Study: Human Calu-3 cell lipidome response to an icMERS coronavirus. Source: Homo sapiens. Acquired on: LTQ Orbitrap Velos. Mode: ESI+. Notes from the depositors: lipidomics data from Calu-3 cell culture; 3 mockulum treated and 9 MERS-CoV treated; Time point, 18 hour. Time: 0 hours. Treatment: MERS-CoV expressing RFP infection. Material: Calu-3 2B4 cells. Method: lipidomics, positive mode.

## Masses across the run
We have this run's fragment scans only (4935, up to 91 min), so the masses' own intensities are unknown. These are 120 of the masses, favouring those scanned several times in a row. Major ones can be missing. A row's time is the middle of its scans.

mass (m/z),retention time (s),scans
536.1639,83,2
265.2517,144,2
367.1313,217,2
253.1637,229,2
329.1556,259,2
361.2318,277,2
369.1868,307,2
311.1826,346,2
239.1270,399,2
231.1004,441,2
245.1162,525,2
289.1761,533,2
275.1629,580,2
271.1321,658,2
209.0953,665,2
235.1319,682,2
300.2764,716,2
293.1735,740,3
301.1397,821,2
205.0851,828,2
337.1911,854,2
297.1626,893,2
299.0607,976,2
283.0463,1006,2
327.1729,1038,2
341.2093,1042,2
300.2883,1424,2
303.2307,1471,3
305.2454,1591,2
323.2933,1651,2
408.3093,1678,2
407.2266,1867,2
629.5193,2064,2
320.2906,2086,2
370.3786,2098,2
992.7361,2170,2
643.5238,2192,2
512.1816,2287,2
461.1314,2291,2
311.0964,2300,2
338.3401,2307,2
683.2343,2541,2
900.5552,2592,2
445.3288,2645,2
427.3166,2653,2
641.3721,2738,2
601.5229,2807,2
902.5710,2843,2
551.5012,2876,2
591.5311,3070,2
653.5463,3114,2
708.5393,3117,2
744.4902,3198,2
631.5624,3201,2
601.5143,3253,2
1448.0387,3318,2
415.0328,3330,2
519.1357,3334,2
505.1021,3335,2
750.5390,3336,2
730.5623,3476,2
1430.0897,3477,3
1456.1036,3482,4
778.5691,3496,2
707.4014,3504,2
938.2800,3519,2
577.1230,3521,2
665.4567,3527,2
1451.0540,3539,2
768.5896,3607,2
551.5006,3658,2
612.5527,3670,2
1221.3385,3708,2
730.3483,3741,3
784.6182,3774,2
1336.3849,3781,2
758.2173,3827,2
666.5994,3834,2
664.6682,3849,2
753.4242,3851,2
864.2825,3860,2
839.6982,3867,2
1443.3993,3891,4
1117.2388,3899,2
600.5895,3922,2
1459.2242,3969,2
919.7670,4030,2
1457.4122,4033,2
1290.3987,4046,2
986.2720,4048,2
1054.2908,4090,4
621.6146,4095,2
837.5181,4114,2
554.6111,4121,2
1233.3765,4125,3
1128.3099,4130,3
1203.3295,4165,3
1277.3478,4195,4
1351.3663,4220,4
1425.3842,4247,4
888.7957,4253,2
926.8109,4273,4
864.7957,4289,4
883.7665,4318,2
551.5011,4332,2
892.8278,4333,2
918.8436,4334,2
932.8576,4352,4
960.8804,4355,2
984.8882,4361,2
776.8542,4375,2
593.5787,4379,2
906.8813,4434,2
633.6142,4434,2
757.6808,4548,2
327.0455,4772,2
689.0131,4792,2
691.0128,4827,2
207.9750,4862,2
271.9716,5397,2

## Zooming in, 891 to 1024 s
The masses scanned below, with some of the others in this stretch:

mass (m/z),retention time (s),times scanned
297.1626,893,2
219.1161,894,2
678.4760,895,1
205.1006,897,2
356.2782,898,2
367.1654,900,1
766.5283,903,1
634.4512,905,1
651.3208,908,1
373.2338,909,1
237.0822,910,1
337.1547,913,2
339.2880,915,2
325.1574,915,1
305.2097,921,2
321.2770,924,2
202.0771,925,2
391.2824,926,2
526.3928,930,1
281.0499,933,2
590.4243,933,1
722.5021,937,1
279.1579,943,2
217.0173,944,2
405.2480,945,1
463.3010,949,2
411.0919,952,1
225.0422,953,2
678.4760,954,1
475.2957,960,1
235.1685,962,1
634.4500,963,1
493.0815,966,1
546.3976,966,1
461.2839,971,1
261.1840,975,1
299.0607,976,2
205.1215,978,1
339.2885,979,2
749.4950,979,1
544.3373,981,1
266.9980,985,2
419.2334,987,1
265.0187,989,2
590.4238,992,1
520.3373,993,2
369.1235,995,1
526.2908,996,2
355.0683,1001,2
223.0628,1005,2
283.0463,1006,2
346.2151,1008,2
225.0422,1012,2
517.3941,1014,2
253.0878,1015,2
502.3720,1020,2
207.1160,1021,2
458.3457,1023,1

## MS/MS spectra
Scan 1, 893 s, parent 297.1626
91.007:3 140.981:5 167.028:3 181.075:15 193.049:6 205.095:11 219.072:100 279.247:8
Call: Composition C23H21+; not identified further. A better scan would help confirm this. Some main peaks are unassigned, so the spectrum may be mixed.

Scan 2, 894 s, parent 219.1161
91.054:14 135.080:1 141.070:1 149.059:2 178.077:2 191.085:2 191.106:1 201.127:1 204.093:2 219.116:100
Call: Best ion formula, uncertain: C17H15+.
Peaks:
  219.116 = C17H15+ precursor
  204.093 = C16H12+•
  191.085 = C15H11+ loss of C2H4
  178.077 = C14H10+•
  141.070 = C11H9+ loss of C6H6
  91.054 = C7H7+ loss of C10H8
Candidates for C17H16O [M+H-H2O]+, with the chance of each:
  OCC12CCC(c3ccccc31)c1ccccc12 (0.16)
  2-benzhydrylidenecyclobutan-1-ol, OC1CCC1=C(c1ccccc1)c1ccccc1 (0.04)
  OCC1CC2c3ccccc3C1c1ccccc12 (0.03)
  other (0.77)

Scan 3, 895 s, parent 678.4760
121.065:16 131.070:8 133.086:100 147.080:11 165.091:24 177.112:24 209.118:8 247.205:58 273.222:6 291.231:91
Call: [M+NH4]+ of C35H64O11; a weak lead is CCCCCCCCCc1ccc(OCCOCCOCCOCCOCCOCCOCCOCCOCCOCCO)cc1 or something close to it.
Peaks:
  291.231 = C19H31O2+
  273.222 = C19H29O+
  247.205 = C17H27O+
  209.118 = C12H17O3+
  177.112 = C8H17O4+
  165.091 = C10H13O2+
  147.080 = C10H11O+
  133.086 = C6H13O3+
  131.070 = C6H11O3+
  121.065 = C8H9O+
Candidates for C35H64O11 [M+NH4]+, with the chance of each:
  CCCCCCCCCc1ccc(OCCOCCOCCOCCOCCOCCOCCOCCOCCOCCO)cc1 (0.34)
  CC(C)CC(C)CC(C)c1ccc(OCCOCCOCCOCCOCCOCCOCCOCCOCCOCCO)cc1 (0.06)
  CCC(C)CCC(CC)c1ccc(OCCOCCOCCOCCOCCOCCOCCOCCOCCOCCO)cc1 (0.06)
  CCCCCCC(C)(C)c1ccc(OCCOCCOCCOCCOCCOCCOCCOCCOCCOCCO)cc1 (0.04)
  CC(C)CCCCCCc1ccc(OCCOCCOCCOCCOCCOCCOCCOCCOCCOCCO)cc1 (0.03)
  other (0.47)

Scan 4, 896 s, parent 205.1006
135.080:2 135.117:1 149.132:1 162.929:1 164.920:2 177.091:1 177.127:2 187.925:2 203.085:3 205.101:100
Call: Formula: undetermined. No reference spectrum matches.

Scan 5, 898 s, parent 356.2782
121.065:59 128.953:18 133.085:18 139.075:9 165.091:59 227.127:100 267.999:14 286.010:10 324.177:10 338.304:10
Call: Tentatively CC(C)(C)CC(C)(C)c1ccc(OCCOCCOCCO)cc1 (C20H34O4, [M+NH4]+).
Peaks:
  227.127 = C12H19O4+ loss of C8H19N
  165.091 = C10H13O2+
  139.075 = C8H11O2+
  121.065 = C8H9O+
Candidates for C20H34O4 [M+NH4]+, with the chance of each:
  CC(C)(C)CC(C)(C)c1ccc(OCCOCCOCCO)cc1 (0.61)
  CCCCCC(C)(C)c1ccc(OCCOCCOCCO)cc1 (0.06)
  other (0.33)

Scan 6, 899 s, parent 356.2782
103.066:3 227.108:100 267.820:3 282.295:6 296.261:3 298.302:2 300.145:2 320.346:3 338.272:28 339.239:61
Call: Composition C20H38NO4+; not identified further. A better scan would help confirm this. Some main peaks are unassigned, so the spectrum may be mixed.

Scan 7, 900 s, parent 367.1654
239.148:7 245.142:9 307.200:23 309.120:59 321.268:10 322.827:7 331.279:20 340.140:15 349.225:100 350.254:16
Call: Best ion formula, uncertain: C22H19N6+. A better scan would help confirm this. Some main peaks are unassigned, so the spectrum may be mixed.

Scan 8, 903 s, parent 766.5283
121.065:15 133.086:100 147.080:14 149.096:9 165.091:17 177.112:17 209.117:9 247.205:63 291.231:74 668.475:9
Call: [M+NH4]+ of C39H72O13; a weak lead is CCCCCCCCCc1ccc(OCCOCCOCCOCCOCCOCCOCCOCCOCCOCCOCCOCCO)cc1 or something close to it. Likely class: Phenol ethers.
Peaks:
  668.475 = C37H66NO9+
  291.231 = C19H31O2+
  247.205 = C17H27O+
  209.117 = C12H17O3+
  177.112 = C8H17O4+
  165.091 = C10H13O2+
  149.096 = C10H13O+
  147.080 = C10H11O+
  133.086 = C6H13O3+
  121.065 = C8H9O+
Candidates for C39H72O13 [M+NH4]+, with the chance of each:
  CCCCCCCCCc1ccc(OCCOCCOCCOCCOCCOCCOCCOCCOCCOCCOCCOCCO)cc1 (0.36)
  CCC(C)CCC(CC)c1ccc(OCCOCCOCCOCCOCCOCCOCCOCCOCCOCCOCCOCCO)cc1 (0.04)
  CCCCCCC(C)(C)c1ccc(OCCOCCOCCOCCOCCOCCOCCOCCOCCOCCOCCOCCO)cc1 (0.03)
  other (0.57)

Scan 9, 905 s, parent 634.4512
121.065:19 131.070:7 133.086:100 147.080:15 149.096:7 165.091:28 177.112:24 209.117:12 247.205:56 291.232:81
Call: Tentatively Nonoxynol-9, CCCCCCCCCc1ccc(OCCOCCOCCOCCOCCOCCOCCOCCOCCO)cc1 (C33H60O10, [M+NH4]+). Likely class: Phenol ethers.
Peaks:
  291.232 = C19H31O2+
  247.205 = C17H27O+
  209.117 = C12H17O3+
  177.112 = C8H17O4+
  165.091 = C10H13O2+
  149.096 = C10H13O+
  147.080 = C10H11O+
  133.086 = C6H13O3+
  131.070 = C6H11O3+
  121.065 = C8H9O+
Candidates for C33H60O10 [M+NH4]+, with the chance of each:
  Nonoxynol-9, CCCCCCCCCc1ccc(OCCOCCOCCOCCOCCOCCOCCOCCOCCO)cc1 (0.52)
  CCC(C)CCC(CC)c1ccc(OCCOCCOCCOCCOCCOCCOCCOCCOCCO)cc1 (0.07)
  CCC(C)CC(C)(CC)c1ccc(OCCOCCOCCOCCOCCOCCOCCOCCOCCO)cc1 (0.06)
  CCCCCCC(C)(C)c1ccc(OCCOCCOCCOCCOCCOCCOCCOCCOCCO)cc1 (0.05)
  other (0.30)

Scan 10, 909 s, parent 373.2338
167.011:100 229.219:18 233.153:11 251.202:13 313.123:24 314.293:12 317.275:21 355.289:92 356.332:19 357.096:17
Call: Best ion formula, uncertain: C21H34NaO4+. A better scan would help confirm this.

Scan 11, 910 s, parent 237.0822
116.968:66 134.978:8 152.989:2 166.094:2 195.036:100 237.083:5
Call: Likely inorganic or metal-containing ion.

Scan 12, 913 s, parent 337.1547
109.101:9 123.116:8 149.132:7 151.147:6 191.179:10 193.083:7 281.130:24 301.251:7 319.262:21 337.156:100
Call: Small ions: 151.147 C11H19+, 149.132 C11H17+, 123.116 C9H15+, 109.101 C8H13+. Formula: undetermined. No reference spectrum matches.

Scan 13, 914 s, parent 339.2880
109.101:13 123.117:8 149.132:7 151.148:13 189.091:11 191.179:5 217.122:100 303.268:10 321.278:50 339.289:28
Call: Composition C21H39O3+; not identified further.

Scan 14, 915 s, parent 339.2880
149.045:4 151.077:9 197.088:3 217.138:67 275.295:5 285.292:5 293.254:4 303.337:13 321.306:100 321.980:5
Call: Composition C21H39O3+; not identified further. A better scan would help confirm this. Some main peaks are unassigned, so the spectrum may be mixed.

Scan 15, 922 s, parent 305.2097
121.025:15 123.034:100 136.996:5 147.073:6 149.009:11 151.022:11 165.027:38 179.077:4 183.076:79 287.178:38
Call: Composition C19H29O3+; not identified further. A better scan would help confirm this. Some main peaks are unassigned, so the spectrum may be mixed.

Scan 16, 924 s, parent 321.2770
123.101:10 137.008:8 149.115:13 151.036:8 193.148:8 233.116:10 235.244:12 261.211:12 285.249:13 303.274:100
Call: Composition C21H37O2+; not identified further. A better scan would help confirm this. Some main peaks are unassigned, so the spectrum may be mixed.

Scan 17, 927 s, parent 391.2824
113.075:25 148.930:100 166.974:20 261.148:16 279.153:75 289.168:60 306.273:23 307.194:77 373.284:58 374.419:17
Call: Best ion formula, uncertain: C24H39O4+. Some main peaks are unassigned, so the spectrum may be mixed.

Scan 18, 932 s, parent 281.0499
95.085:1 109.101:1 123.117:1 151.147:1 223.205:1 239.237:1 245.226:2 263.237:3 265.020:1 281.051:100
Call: Formula: undetermined. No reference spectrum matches.

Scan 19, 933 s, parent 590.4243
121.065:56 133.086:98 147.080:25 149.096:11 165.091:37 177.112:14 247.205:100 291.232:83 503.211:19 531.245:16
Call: [M+NH4]+ of C31H56O9; a weak lead is CCCCCCCCCc1ccc(OCCOCCOCCOCCOCCOCCOCCOCCO)cc1 or something close to it. Likely class: Phenol ethers.
Peaks:
  291.232 = C19H31O2+
  247.205 = C17H27O+
  165.091 = C10H13O2+
  149.096 = C10H13O+
  147.080 = C10H11O+
  121.065 = C8H9O+
Candidates for C31H56O9 [M+NH4]+, with the chance of each:
  CCCCCCCCCc1ccc(OCCOCCOCCOCCOCCOCCOCCOCCO)cc1 (0.40)
  CCCCCCC(C)(C)c1ccc(OCCOCCOCCOCCOCCOCCOCCOCCO)cc1 (0.08)
  CCCCC(CCCC)c1ccc(OCCOCCOCCOCCOCCOCCOCCOCCO)cc1 (0.04)
  CCC(C)CCC(CC)c1ccc(OCCOCCOCCOCCOCCOCCOCCOCCO)cc1 (0.04)
  other (0.44)

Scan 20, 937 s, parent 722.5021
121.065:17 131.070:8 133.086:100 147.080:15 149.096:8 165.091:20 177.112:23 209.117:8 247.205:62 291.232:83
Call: [M+NH4]+ of C37H68O12; a weak lead is CCCCCCCCCc1ccc(OCCOCCOCCOCCOCCOCCOCCOCCOCCOCCOCCO)cc1 or something close to it. Likely class: Phenol ethers.
Peaks:
  291.232 = C19H31O2+
  247.205 = C17H27O+
  209.117 = C12H17O3+
  177.112 = C8H17O4+
  165.091 = C10H13O2+
  149.096 = C10H13O+
  147.080 = C10H11O+
  133.086 = C6H13O3+
  131.070 = C6H11O3+
  121.065 = C8H9O+
Candidates for C37H68O12 [M+NH4]+, with the chance of each:
  CCCCCCCCCc1ccc(OCCOCCOCCOCCOCCOCCOCCOCCOCCOCCOCCO)cc1 (0.39)
  CCCCCCC(C)(C)c1ccc(OCCOCCOCCOCCOCCOCCOCCOCCOCCOCCOCCO)cc1 (0.05)
  CCC(C)CCC(CC)c1ccc(OCCOCCOCCOCCOCCOCCOCCOCCOCCOCCOCCO)cc1 (0.05)
  CCCCCC(C)(CC)c1ccc(OCCOCCOCCOCCOCCOCCOCCOCCOCCOCCOCCO)cc1 (0.04)
  other (0.47)

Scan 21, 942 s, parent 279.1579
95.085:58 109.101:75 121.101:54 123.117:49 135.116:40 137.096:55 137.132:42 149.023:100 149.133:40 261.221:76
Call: Likely formula C16H22O4 ([M+H]+, ion C16H23O4+). Likely class: Benzene and substituted derivatives.
Peaks:
  149.133 = C11H17+ loss of C5H6O4
  149.023 = C8H5O3+ loss of C8H18O
  137.132 = C10H17+ loss of C6H6O4
  137.096 = C9H13O+ loss of C7H10O3
  135.116 = C10H15+ loss of C6H8O4
  123.117 = C9H15+ loss of C7H8O4
  121.101 = C9H13+ loss of C7H10O4
  109.101 = C8H13+ loss of C8H10O4
  95.085 = C7H11+ loss of C9H12O4
Candidates for C16H22O4 [M+H]+, with the chance of each:
  Dibutyl phthalate, CCCCOC(=O)c1ccccc1C(=O)OCCCC (0.20)
  Diisobutyl phthalate, CC(C)COC(=O)c1ccccc1C(=O)OCC(C)C (0.11)
  MEHP, CCCCC(CC)COC(=O)c1ccccc1C(=O)O (0.06)
  Octyl hydrogen phthalate, CCCCCCCCOC(=O)c1ccccc1C(=O)O (0.04)
  other (0.59)

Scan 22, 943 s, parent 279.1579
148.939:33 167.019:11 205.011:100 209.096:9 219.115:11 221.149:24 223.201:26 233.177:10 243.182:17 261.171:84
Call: Composition C16H23O4+; not identified further. A better scan would help confirm this. Some main peaks are unassigned, so the spectrum may be mixed.

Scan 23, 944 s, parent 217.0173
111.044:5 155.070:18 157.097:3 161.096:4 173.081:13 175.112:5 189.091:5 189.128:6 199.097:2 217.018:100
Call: Formula: undetermined. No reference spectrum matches.

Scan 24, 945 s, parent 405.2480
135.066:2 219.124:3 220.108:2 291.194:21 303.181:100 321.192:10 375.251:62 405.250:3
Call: Candidate ion formulas, none certain: C21H33N4O4+ 0.33. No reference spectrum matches.

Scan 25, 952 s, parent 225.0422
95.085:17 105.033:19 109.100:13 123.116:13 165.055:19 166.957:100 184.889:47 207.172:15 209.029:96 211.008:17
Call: Formula: undetermined. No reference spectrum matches.

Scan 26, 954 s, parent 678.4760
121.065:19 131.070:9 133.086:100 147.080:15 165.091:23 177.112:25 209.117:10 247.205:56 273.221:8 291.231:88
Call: [M+NH4]+ of C35H64O11; a weak lead is CCCCCCCCCc1ccc(OCCOCCOCCOCCOCCOCCOCCOCCOCCOCCO)cc1 or something close to it. Likely class: Phenol ethers.
Peaks:
  291.231 = C19H31O2+
  273.221 = C19H29O+
  247.205 = C17H27O+
  209.117 = C12H17O3+
  177.112 = C8H17O4+
  165.091 = C10H13O2+
  147.080 = C10H11O+
  133.086 = C6H13O3+
  131.070 = C6H11O3+
  121.065 = C8H9O+
Candidates for C35H64O11 [M+NH4]+, with the chance of each:
  CCCCCCCCCc1ccc(OCCOCCOCCOCCOCCOCCOCCOCCOCCOCCO)cc1 (0.34)
  CC(C)CC(C)CC(C)c1ccc(OCCOCCOCCOCCOCCOCCOCCOCCOCCOCCO)cc1 (0.06)
  CCC(C)CCC(CC)c1ccc(OCCOCCOCCOCCOCCOCCOCCOCCOCCOCCO)cc1 (0.06)
  CCCCCCC(C)(C)c1ccc(OCCOCCOCCOCCOCCOCCOCCOCCOCCOCCO)cc1 (0.04)
  CC(C)CCCCCCc1ccc(OCCOCCOCCOCCOCCOCCOCCOCCOCCOCCO)cc1 (0.03)
  other (0.47)

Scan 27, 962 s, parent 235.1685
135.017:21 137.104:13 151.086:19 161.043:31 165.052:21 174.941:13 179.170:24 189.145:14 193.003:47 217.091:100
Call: Best ion formula, uncertain: C15H23O2+. A better scan would help confirm this. Some main peaks are unassigned, so the spectrum may be mixed.

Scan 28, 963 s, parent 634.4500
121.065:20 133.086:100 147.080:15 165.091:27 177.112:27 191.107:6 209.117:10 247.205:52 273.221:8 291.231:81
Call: Tentatively Nonoxynol-9, CCCCCCCCCc1ccc(OCCOCCOCCOCCOCCOCCOCCOCCOCCO)cc1 (C33H60O10, [M+NH4]+). Likely class: Phenol ethers.
Peaks:
  291.231 = C19H31O2+
  273.221 = C19H29O+
  247.205 = C17H27O+
  209.117 = C12H17O3+
  191.107 = C12H15O2+
  177.112 = C8H17O4+
  165.091 = C10H13O2+
  147.080 = C10H11O+
  133.086 = C6H13O3+
  121.065 = C8H9O+
Candidates for C33H60O10 [M+NH4]+, with the chance of each:
  Nonoxynol-9, CCCCCCCCCc1ccc(OCCOCCOCCOCCOCCOCCOCCOCCOCCO)cc1 (0.52)
  CCC(C)CCC(CC)c1ccc(OCCOCCOCCOCCOCCOCCOCCOCCOCCO)cc1 (0.07)
  CCC(C)CC(C)(CC)c1ccc(OCCOCCOCCOCCOCCOCCOCCOCCOCCO)cc1 (0.06)
  CCCCCCC(C)(C)c1ccc(OCCOCCOCCOCCOCCOCCOCCOCCOCCO)cc1 (0.05)
  other (0.30)

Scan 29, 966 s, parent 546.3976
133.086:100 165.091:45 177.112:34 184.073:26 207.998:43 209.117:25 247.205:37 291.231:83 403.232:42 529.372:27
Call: [M+NH4]+ of C29H52O8; a weak lead is CCCCCCCCCc1ccc(OCCOCCOCCOCCOCCOCCOCCO)cc1 or something close to it.
Peaks:
  529.372 = C29H53O8+ loss of NH3
  403.232 = C20H35O8+ loss of C9H21N
  291.231 = C19H31O2+
  247.205 = C17H27O+
  209.117 = C12H17O3+
  165.091 = C10H13O2+
Candidates for C29H52O8 [M+NH4]+, with the chance of each:
  CCCCCCCCCc1ccc(OCCOCCOCCOCCOCCOCCOCCO)cc1 (0.21)
  CCCCCCC(C)(C)c1ccc(OCCOCCOCCOCCOCCOCCOCCO)cc1 (0.17)
  other (0.62)

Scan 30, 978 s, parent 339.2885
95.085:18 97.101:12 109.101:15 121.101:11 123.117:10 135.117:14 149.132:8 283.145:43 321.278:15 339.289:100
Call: Composition C21H39O3+; not identified further.
Peaks:
  339.289 = C21H39O3+ precursor
  321.278 = C21H37O2+ loss of H2O
  149.132 = C11H17+ loss of C10H22O3
  135.117 = C10H15+
  123.117 = C9H15+
  121.101 = C9H13+
  109.101 = C8H13+
  97.101 = C7H13+
  95.085 = C7H11+

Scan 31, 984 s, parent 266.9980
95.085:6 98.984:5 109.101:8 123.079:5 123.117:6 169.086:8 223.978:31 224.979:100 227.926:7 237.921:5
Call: Formula: undetermined. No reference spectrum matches.

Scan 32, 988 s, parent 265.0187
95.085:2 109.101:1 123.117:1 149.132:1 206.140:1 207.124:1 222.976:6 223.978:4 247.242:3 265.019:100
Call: Formula: undetermined. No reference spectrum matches.

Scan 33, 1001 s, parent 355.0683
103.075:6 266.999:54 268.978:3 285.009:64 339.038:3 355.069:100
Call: Likely siloxane background ion.

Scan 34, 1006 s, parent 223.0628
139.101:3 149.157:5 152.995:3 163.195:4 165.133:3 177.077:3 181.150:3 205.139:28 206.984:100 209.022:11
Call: Likely siloxane background ion. A better scan would help confirm this.

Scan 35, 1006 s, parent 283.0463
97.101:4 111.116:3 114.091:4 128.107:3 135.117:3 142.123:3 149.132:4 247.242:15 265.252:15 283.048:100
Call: Small ions: 97.101 C7H13+. Formula: undetermined. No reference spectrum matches.

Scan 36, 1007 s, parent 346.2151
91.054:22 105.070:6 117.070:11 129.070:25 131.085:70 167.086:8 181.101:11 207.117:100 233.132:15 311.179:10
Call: Best ion formula, uncertain: C24H28NO+.
Peaks:
  311.179 = C24H23+ loss of H2O + NH3
  233.132 = C18H17+ loss of C6H11NO
  207.117 = C16H15+ loss of C8H13NO
  181.101 = C14H13+ loss of C10H15NO
  167.086 = C13H11+ loss of C11H17NO
  131.085 = C10H11+
  129.070 = C10H9+
  117.070 = C9H9+
  105.070 = C8H9+
  91.054 = C7H7+

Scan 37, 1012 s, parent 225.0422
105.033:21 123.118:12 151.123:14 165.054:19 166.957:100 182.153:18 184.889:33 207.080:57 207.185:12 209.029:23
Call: Formula: undetermined. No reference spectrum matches.

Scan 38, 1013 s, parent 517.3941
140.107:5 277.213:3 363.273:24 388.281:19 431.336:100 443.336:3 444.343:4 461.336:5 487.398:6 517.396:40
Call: Small ions: 140.107 C8H14NO+. Candidate ion formulas, none certain: C26H53N4O6+ 0.28. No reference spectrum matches.

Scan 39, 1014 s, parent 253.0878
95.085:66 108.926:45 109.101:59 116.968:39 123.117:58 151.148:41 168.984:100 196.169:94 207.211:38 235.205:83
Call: Small ions: 123.117 C9H15+, 109.101 C8H13+, 95.085 C7H11+. Formula: undetermined. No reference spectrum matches.

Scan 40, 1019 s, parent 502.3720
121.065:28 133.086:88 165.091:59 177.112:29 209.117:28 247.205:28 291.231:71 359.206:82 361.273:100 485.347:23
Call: Composition C27H52NO7+; not identified further.
Peaks:
  485.347 = C27H49O7+ loss of NH3
  359.206 = C18H31O7+ loss of C9H21N
  247.205 = C17H27O+
  209.117 = C12H17O3+
  165.091 = C10H13O2+
  121.065 = C8H9O+

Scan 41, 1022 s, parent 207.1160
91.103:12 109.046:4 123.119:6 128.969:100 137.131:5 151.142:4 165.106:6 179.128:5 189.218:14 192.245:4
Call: Composition C16H15+; not identified further. A better scan would help confirm this. Some main peaks are unassigned, so the spectrum may be mixed.

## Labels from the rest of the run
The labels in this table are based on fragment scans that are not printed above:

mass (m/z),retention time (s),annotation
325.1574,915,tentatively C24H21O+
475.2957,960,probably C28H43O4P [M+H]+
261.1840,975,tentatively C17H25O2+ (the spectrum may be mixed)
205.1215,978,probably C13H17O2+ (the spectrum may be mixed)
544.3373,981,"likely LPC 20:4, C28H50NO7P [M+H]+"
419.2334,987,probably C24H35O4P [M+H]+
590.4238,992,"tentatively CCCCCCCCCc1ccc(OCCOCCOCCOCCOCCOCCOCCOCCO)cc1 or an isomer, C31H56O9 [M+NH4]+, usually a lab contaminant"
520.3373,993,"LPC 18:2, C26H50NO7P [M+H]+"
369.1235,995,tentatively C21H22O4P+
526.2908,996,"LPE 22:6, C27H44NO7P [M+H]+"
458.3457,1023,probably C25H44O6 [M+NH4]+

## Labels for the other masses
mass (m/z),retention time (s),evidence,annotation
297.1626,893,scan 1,probably C23H21+ (the spectrum may be mixed)
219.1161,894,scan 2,tentatively C17H15+
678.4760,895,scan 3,"tentatively CCCCCCCCCc1ccc(OCCOCCOCCOCCOCCOCCOCCOCCOCCOCCO)cc1 or an isomer, C35H64O11 [M+NH4]+, usually a lab contaminant"
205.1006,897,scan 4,unknown
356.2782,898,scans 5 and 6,"tentatively CC(C)(C)CC(C)(C)c1ccc(OCCOCCOCCO)cc1, C20H34O4 [M+NH4]+, usually a lab contaminant"
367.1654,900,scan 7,tentatively C22H19N6+ (the spectrum may be mixed)
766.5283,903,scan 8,"tentatively CCCCCCCCCc1ccc(OCCOCCOCCOCCOCCOCCOCCOCCOCCOCCOCCOCCO)cc1 or an isomer, C39H72O13 [M+NH4]+, usually a lab contaminant"
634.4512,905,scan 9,"tentatively Nonoxynol-9, C33H60O10 [M+NH4]+, usually a lab contaminant"
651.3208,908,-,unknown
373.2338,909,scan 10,tentatively C21H34NaO4+
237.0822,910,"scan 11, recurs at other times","probably an inorganic or metal-containing ion (perhaps background, or a peak's tail)"
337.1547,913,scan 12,unknown
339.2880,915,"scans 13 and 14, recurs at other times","probably C21H39O3+ (perhaps background, or a peak's tail)"
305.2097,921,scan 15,probably C19H29O3+ (the spectrum may be mixed)
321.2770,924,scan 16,probably C21H37O2+ (the spectrum may be mixed)
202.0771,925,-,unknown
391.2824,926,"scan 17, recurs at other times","tentatively C24H39O4+ (the spectrum may be mixed) (perhaps background, or a peak's tail)"
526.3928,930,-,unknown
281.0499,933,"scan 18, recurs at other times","unknown (perhaps background, or a peak's tail)"
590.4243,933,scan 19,"tentatively CCCCCCCCCc1ccc(OCCOCCOCCOCCOCCOCCOCCOCCO)cc1 or an isomer, C31H56O9 [M+NH4]+, usually a lab contaminant"
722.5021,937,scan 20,"tentatively CCCCCCCCCc1ccc(OCCOCCOCCOCCOCCOCCOCCOCCOCCOCCOCCO)cc1 or an isomer, C37H68O12 [M+NH4]+, usually a lab contaminant"
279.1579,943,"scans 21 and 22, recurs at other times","probably C16H22O4 [M+H]+ (perhaps background, or a peak's tail)"
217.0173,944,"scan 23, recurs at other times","unknown (perhaps background, or a peak's tail)"
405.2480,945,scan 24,unknown
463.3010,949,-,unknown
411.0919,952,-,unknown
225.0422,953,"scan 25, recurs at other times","unknown (perhaps background, or a peak's tail)"
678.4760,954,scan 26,"tentatively CCCCCCCCCc1ccc(OCCOCCOCCOCCOCCOCCOCCOCCOCCOCCO)cc1 or an isomer, C35H64O11 [M+NH4]+, usually a lab contaminant"
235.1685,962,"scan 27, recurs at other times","tentatively C15H23O2+ (the spectrum may be mixed) (perhaps background, or a peak's tail)"
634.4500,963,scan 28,"tentatively Nonoxynol-9, C33H60O10 [M+NH4]+, usually a lab contaminant"
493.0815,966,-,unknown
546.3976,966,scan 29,"tentatively CCCCCCCCCc1ccc(OCCOCCOCCOCCOCCOCCOCCO)cc1 or an isomer, C29H52O8 [M+NH4]+, usually a lab contaminant"
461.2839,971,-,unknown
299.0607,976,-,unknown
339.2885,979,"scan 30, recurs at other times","C21H39O3+ (perhaps background, or a peak's tail)"
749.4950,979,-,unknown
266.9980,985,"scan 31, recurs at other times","unknown (perhaps background, or a peak's tail)"
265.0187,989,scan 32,unknown
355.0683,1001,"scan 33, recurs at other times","probably a siloxane background ion (perhaps background, or a peak's tail)"
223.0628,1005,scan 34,probably a siloxane background ion
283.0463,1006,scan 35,unknown
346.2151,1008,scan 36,tentatively C24H28NO+
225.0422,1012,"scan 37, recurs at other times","unknown (perhaps background, or a peak's tail)"
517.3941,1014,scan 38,unknown
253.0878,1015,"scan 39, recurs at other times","unknown (perhaps background, or a peak's tail)"
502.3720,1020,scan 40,C27H52NO7+
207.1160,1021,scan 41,probably C16H15+ (the spectrum may be mixed)